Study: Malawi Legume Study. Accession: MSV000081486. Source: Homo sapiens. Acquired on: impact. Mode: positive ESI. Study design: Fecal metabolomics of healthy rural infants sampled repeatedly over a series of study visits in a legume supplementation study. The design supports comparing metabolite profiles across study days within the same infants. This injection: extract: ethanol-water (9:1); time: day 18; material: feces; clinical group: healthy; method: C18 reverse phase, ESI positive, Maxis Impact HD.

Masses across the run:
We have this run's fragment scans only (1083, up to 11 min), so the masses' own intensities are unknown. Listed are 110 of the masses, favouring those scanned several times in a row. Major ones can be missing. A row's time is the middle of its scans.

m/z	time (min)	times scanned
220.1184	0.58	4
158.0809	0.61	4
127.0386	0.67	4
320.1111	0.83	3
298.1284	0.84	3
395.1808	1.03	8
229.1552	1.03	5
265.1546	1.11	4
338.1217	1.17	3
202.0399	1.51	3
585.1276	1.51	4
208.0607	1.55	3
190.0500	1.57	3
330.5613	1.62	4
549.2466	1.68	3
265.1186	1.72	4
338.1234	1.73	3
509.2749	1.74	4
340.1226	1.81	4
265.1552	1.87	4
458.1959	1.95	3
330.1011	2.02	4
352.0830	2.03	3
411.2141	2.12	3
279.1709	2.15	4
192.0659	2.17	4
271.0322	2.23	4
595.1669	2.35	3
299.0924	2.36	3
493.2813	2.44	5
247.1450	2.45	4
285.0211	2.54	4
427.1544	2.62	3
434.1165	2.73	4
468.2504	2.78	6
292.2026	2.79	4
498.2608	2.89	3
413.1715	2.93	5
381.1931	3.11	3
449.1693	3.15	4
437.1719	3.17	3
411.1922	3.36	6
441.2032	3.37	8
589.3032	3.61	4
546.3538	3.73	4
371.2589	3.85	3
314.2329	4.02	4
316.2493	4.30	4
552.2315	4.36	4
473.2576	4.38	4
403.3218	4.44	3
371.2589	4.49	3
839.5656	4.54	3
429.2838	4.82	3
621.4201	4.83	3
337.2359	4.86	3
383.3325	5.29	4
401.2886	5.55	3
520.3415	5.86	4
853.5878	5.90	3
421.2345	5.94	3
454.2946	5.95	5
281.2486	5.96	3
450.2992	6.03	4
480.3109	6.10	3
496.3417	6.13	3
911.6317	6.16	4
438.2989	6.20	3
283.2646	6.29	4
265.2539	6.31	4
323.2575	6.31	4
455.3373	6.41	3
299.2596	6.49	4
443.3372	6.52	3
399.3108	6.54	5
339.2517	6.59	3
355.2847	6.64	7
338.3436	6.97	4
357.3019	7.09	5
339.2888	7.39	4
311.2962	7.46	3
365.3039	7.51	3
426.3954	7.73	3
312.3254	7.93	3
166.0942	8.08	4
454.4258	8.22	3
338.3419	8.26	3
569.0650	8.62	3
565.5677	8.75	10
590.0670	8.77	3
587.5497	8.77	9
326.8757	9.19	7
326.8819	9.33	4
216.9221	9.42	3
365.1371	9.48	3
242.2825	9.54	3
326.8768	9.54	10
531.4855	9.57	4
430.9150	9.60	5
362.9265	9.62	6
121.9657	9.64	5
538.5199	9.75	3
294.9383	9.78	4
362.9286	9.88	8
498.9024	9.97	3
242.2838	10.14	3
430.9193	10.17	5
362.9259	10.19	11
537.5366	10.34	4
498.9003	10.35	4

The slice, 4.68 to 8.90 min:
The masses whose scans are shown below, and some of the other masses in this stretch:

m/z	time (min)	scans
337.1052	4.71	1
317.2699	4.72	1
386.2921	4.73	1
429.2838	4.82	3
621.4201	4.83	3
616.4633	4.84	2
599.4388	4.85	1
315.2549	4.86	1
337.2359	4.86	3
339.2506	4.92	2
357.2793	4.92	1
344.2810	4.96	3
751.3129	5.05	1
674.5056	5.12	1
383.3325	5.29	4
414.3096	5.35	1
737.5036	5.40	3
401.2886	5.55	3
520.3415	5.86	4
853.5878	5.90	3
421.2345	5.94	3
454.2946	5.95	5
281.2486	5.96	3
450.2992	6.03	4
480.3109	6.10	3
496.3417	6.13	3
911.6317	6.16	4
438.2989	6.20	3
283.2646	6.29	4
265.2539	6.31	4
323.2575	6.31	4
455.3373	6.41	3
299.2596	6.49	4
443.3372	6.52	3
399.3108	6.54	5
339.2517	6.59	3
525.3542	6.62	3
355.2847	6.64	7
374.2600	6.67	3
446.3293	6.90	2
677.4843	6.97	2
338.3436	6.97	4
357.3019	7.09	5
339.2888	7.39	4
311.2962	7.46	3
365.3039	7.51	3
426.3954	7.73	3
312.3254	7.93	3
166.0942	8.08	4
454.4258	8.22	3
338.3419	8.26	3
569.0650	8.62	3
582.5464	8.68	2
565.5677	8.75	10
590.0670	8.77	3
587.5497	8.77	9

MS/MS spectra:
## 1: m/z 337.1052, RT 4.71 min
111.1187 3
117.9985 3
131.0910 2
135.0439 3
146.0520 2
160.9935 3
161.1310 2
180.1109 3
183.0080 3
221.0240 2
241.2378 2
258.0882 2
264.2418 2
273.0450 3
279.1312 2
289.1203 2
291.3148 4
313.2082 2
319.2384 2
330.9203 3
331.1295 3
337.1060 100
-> Composition C18H18NaO5+; not identified further. Another ion of the same compound would help confirm this.

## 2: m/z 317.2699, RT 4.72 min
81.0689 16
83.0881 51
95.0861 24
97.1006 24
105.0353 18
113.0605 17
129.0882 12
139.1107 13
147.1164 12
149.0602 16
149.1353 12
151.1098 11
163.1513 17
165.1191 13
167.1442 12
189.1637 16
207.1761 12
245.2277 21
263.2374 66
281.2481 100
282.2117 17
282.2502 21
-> Likely formula C18H36O4 ([M+H]+, ion C18H37O4+).
Candidates for C18H36O4 [M+H]+, with the chance of each:
  0.07 10,18-dihydroxyoctadecanoic acid, O=C(O)CCCCCCCCC(O)CCCCCCCCO
  0.05 12,18-dihydroxyoctadecanoate, O=C(O)CCCCCCCCCCC(O)CCCCCCO
  0.03 9,10-Dihydroxystearic acid, CCCCCCCCC(O)C(O)CCCCCCCC(=O)O
  0.85 something else
Peak formulas, by exact mass:
  81.0689: C6H9+
  95.0861: C7H11+
  97.1006: C7H13+
  113.0605: C6H9O2+
  139.1107: C9H15O+
  147.1164: C11H15+
  167.1442: C11H19O+
  245.2277: C18H29+
  263.2374: C18H31O+ (3 H2O lost)
  281.2481: C18H33O2+ (2 H2O lost)

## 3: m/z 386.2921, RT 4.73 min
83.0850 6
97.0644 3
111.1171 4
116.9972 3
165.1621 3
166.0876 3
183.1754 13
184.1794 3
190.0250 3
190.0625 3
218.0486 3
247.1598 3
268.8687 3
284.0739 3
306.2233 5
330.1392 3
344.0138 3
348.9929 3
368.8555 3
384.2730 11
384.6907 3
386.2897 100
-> Ion formula probably C21H40NO5+. This scan alone may not settle the call.

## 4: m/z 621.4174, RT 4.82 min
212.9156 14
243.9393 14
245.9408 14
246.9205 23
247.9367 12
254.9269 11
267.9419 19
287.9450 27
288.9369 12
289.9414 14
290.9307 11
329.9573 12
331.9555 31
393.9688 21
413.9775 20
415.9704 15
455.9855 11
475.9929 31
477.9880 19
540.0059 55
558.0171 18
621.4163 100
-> Ion formula probably C30H62NaO11+. Another ion of the same compound would help confirm this. Some main peaks are unassigned, so the spectrum may be mixed.

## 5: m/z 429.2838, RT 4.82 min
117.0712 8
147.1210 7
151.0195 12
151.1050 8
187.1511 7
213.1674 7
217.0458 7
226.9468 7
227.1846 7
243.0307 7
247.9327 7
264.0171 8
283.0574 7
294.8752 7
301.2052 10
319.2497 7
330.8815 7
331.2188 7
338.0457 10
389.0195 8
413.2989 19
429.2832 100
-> No confident match or formula.

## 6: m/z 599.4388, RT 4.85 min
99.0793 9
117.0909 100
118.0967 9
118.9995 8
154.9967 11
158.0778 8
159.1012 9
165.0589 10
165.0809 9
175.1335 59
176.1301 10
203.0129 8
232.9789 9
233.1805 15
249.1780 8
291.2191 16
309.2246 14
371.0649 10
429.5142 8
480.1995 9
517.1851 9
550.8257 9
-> [M+H]+ of C30H62O11; best candidate, uncertain: PPG (10), CC(O)COC(C)COC(C)COC(C)COC(C)COC(C)COC(C)COC(C)COC(C)COC(C)CO.
Candidates for C30H62O11 [M+H]+, with the chance of each:
  0.61 PPG (10), CC(O)COC(C)COC(C)COC(C)COC(C)COC(C)COC(C)COC(C)COC(C)COC(C)CO
  0.17 CC(O)COC(C)COC(C)COC(C)COC(C)COCC(C)OCC(C)OCC(C)OCC(C)OCC(C)O
  0.22 something else
Peak formulas, by exact mass:
  117.0909: C6H13O2+
  159.1012: C8H15O3+
  175.1335: C9H19O3+

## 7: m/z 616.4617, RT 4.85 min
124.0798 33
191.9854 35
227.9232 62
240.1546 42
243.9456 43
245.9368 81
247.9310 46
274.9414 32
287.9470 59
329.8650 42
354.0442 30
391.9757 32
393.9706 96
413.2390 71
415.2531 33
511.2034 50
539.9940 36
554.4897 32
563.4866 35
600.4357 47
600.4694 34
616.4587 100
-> Composition C30H66NO11+; not identified further. This scan alone may not settle the call. Some main peaks are unassigned, so the spectrum may be mixed.

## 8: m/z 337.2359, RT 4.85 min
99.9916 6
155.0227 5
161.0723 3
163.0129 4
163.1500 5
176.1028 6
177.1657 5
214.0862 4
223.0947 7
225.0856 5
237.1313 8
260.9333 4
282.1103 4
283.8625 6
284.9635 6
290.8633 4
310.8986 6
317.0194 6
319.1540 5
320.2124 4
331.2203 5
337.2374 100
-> Ion formula probably C20H33O4+. This scan alone may not settle the call.

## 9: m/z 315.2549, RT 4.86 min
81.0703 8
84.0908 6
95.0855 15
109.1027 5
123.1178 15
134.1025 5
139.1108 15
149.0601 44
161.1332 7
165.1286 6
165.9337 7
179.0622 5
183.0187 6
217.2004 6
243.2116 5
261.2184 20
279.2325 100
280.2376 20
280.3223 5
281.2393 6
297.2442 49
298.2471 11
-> Likely formula C18H34O4 ([M+H]+, ion C18H35O4+). This scan alone may not settle the call.
Peak formulas, by exact mass:
  81.0703: C6H9+
  95.0855: C7H11+
  123.1178: C9H15+
  139.1108: C9H15O+
  161.1332: C12H17+
  165.1286: C11H17O+
  243.2116: C18H27+
  279.2325: C18H31O2+ (2 H2O lost)
  297.2442: C18H33O3+ (H2O lost)

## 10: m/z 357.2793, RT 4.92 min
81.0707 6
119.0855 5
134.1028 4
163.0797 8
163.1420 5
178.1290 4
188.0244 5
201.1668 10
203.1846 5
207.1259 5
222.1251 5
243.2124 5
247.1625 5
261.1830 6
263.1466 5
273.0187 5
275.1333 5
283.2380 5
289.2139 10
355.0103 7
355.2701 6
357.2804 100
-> Composition C24H37O2+; not identified further. This scan alone may not settle the call.

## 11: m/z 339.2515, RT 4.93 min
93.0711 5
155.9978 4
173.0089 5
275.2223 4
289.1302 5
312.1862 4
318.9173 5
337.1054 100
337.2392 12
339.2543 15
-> Ion formula probably C18H36NaO4+. This scan alone may not settle the call. Some main peaks are unassigned, so the spectrum may be mixed.

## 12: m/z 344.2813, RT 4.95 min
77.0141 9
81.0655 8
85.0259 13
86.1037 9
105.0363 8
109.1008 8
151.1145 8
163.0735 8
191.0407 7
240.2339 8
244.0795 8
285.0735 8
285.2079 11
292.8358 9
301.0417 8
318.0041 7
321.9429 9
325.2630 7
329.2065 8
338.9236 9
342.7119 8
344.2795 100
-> Ion formula probably C19H38NO4+.

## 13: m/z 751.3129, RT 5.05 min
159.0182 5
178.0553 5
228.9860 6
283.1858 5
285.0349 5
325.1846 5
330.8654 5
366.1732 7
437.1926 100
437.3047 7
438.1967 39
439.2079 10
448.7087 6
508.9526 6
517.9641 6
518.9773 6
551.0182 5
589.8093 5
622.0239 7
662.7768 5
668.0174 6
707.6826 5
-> Not annotated.

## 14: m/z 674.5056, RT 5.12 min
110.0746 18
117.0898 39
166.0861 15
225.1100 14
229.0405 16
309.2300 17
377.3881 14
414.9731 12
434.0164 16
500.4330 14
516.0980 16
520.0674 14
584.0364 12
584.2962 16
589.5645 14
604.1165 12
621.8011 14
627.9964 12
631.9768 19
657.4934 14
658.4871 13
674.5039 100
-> Ion formula probably C33H72NO12+. This scan alone may not settle the call.

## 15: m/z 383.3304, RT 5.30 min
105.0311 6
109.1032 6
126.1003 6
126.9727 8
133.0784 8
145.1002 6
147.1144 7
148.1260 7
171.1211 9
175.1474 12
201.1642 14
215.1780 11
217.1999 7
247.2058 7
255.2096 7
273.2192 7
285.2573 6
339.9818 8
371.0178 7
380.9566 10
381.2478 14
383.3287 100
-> Composition C27H43O+; not identified further. This scan alone may not settle the call.

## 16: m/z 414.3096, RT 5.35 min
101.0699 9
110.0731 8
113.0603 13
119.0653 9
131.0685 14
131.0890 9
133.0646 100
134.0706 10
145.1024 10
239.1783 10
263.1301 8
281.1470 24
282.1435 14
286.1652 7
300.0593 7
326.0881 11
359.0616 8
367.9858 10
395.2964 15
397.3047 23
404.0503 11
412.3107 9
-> Ion formula probably C27H41O3+. The selected precursor is its M+1 isotope peak.

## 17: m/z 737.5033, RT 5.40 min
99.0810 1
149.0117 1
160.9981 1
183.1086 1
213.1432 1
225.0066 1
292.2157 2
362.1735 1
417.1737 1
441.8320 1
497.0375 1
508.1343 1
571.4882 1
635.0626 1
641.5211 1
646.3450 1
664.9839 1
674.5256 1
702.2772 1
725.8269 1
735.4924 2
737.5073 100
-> Ion formula probably C36H74NaO13+. Another ion of the same compound would help confirm this.

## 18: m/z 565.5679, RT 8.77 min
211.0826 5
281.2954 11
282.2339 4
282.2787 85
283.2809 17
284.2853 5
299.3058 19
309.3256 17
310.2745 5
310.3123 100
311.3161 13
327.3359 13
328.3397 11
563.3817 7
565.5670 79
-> [M+H]+ of C36H72N2O2; probably N-[2-(hexadecanoylamino)ethyl]octadecanamide, CCCCCCCCCCCCCCCCCC(=O)NCCNC(=O)CCCCCCCCCCCCCCC or a near isomer.
Peak formulas, by exact mass:
  281.2954: C18H37N2+
  282.2787: C18H36NO+
  299.3058: C18H39N2O+
  309.3256: C20H41N2+
  310.2745: C19H36NO2+
  310.3123: C20H40NO+
  327.3359: C20H43N2O+
  565.5670: C36H73N2O2+ (precursor)

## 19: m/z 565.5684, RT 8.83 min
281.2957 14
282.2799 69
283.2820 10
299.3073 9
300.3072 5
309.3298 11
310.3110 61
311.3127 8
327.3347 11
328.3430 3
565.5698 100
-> [M+H]+ of C36H72N2O2; probably N-[2-(hexadecanoylamino)ethyl]octadecanamide, CCCCCCCCCCCCCCCCCC(=O)NCCNC(=O)CCCCCCCCCCCCCCC or a near isomer. This scan alone may not settle the call.
Peak formulas, by exact mass:
  281.2957: C18H37N2+
  282.2799: C18H36NO+
  299.3073: C18H39N2O+
  310.3110: C20H40NO+
  565.5698: C36H73N2O2+ (precursor)

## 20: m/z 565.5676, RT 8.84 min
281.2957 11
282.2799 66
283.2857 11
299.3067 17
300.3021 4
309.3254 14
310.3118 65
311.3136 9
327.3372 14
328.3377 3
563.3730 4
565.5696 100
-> [M+H]+ of C36H72N2O2; probably N-[2-(hexadecanoylamino)ethyl]octadecanamide, CCCCCCCCCCCCCCCCCC(=O)NCCNC(=O)CCCCCCCCCCCCCCC or a near isomer. Class: Fatty Acyls.
Peak formulas, by exact mass:
  281.2957: C18H37N2+
  282.2799: C18H36NO+
  299.3067: C18H39N2O+
  309.3254: C20H41N2+
  310.3118: C20H40NO+
  327.3372: C20H43N2O+
  565.5696: C36H73N2O2+ (precursor)

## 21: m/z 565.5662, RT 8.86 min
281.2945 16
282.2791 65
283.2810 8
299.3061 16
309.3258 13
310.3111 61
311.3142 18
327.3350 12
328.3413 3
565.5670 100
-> [M+H]+ of C36H72N2O2; probably N-[2-(hexadecanoylamino)ethyl]octadecanamide, CCCCCCCCCCCCCCCCCC(=O)NCCNC(=O)CCCCCCCCCCCCCCC or a near isomer. Class: Fatty Acyls.
Peak formulas, by exact mass:
  281.2945: C18H37N2+
  282.2791: C18H36NO+
  299.3061: C18H39N2O+
  309.3258: C20H41N2+
  310.3111: C20H40NO+
  327.3350: C20H43N2O+
  565.5670: C36H73N2O2+ (precursor)

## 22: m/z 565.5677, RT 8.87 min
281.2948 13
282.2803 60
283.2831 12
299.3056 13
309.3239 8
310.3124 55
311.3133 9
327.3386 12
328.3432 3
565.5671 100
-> [M+H]+ of C36H72N2O2; probably N-[2-(hexadecanoylamino)ethyl]octadecanamide, CCCCCCCCCCCCCCCCCC(=O)NCCNC(=O)CCCCCCCCCCCCCCC or a near isomer.
Peak formulas, by exact mass:
  281.2948: C18H37N2+
  282.2803: C18H36NO+
  299.3056: C18H39N2O+
  310.3124: C20H40NO+
  327.3386: C20H43N2O+
  565.5671: C36H73N2O2+ (precursor)

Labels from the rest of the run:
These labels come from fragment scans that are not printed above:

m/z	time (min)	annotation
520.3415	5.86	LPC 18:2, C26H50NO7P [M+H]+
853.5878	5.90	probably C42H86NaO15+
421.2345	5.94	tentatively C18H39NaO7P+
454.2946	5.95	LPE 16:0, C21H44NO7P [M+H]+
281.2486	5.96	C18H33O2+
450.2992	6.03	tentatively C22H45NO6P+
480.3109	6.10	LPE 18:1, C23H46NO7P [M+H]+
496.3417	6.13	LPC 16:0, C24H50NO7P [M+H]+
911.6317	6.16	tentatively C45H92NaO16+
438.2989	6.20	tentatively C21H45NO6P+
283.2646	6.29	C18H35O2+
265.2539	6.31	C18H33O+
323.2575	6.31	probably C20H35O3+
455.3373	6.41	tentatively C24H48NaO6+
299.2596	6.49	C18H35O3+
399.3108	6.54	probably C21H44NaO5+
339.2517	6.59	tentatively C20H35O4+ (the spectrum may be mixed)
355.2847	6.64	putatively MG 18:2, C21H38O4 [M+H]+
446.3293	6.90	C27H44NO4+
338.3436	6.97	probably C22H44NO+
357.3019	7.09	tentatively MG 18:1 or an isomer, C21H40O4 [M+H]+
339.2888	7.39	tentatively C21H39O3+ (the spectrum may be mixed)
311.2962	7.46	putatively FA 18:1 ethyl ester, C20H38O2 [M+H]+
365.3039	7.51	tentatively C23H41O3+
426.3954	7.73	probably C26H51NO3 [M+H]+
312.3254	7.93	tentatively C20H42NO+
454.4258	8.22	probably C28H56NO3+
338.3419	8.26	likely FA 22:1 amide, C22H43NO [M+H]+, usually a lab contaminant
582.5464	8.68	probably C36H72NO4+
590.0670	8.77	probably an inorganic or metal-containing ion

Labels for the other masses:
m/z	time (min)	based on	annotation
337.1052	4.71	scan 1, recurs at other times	probably C18H18NaO5+ (perhaps background, or a peak's tail)
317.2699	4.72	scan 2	probably C18H36O4 [M+H]+
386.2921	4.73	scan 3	tentatively C21H40NO5+
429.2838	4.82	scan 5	not assigned
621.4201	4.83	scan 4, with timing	probably [M+Na]+ of the molecule that gives 599.4388 (tentatively PPG (10)), usually a lab contaminant
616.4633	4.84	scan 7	probably C30H66NO11+ (the spectrum may be mixed)
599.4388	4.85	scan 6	tentatively PPG (10), C30H62O11 [M+H]+, usually a lab contaminant
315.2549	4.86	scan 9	probably C18H34O4 [M+H]+
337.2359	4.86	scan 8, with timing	tentatively C20H33O4+, though it may just be [M+Na]+ of the molecule that gives 315.2549 (C18H34O4)
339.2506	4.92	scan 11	tentatively C18H36NaO4+ (the spectrum may be mixed)
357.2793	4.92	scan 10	probably C24H37O2+
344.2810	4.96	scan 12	tentatively C19H38NO4+
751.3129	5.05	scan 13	not assigned
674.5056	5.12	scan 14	tentatively C33H72NO12+
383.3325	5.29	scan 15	probably C27H43O+
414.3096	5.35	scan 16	perhaps an isotope peak of C27H41O3+
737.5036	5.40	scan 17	tentatively C36H74NaO13+
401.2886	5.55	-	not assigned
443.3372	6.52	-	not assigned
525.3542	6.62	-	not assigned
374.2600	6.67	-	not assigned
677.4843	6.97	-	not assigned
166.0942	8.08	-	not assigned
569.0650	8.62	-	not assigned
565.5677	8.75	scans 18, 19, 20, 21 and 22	likely N-[2-(hexadecanoylamino)ethyl]octadecanamide or an isomer, C36H72N2O2 [M+H]+, usually a lab contaminant
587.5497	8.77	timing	probably [M+Na]+ of the molecule that gives 565.5677 (likely N-[2-(hexadecanoylamino)ethyl]octadecanamide or an isomer), usually a lab contaminant

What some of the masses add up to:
- At 4.85 min, 2 masses probably come from one molecule, tentatively PPG (10) (C30H62O11), usually a lab contaminant: 599.4388 [M+H]+ and 621.4201 [M+Na]+.
- At 8.75 min, 2 masses probably come from one molecule, likely N-[2-(hexadecanoylamino)ethyl]octadecanamide or an isomer (C36H72N2O2), usually a lab contaminant: 565.5677 [M+H]+ and 587.5497 [M+Na]+.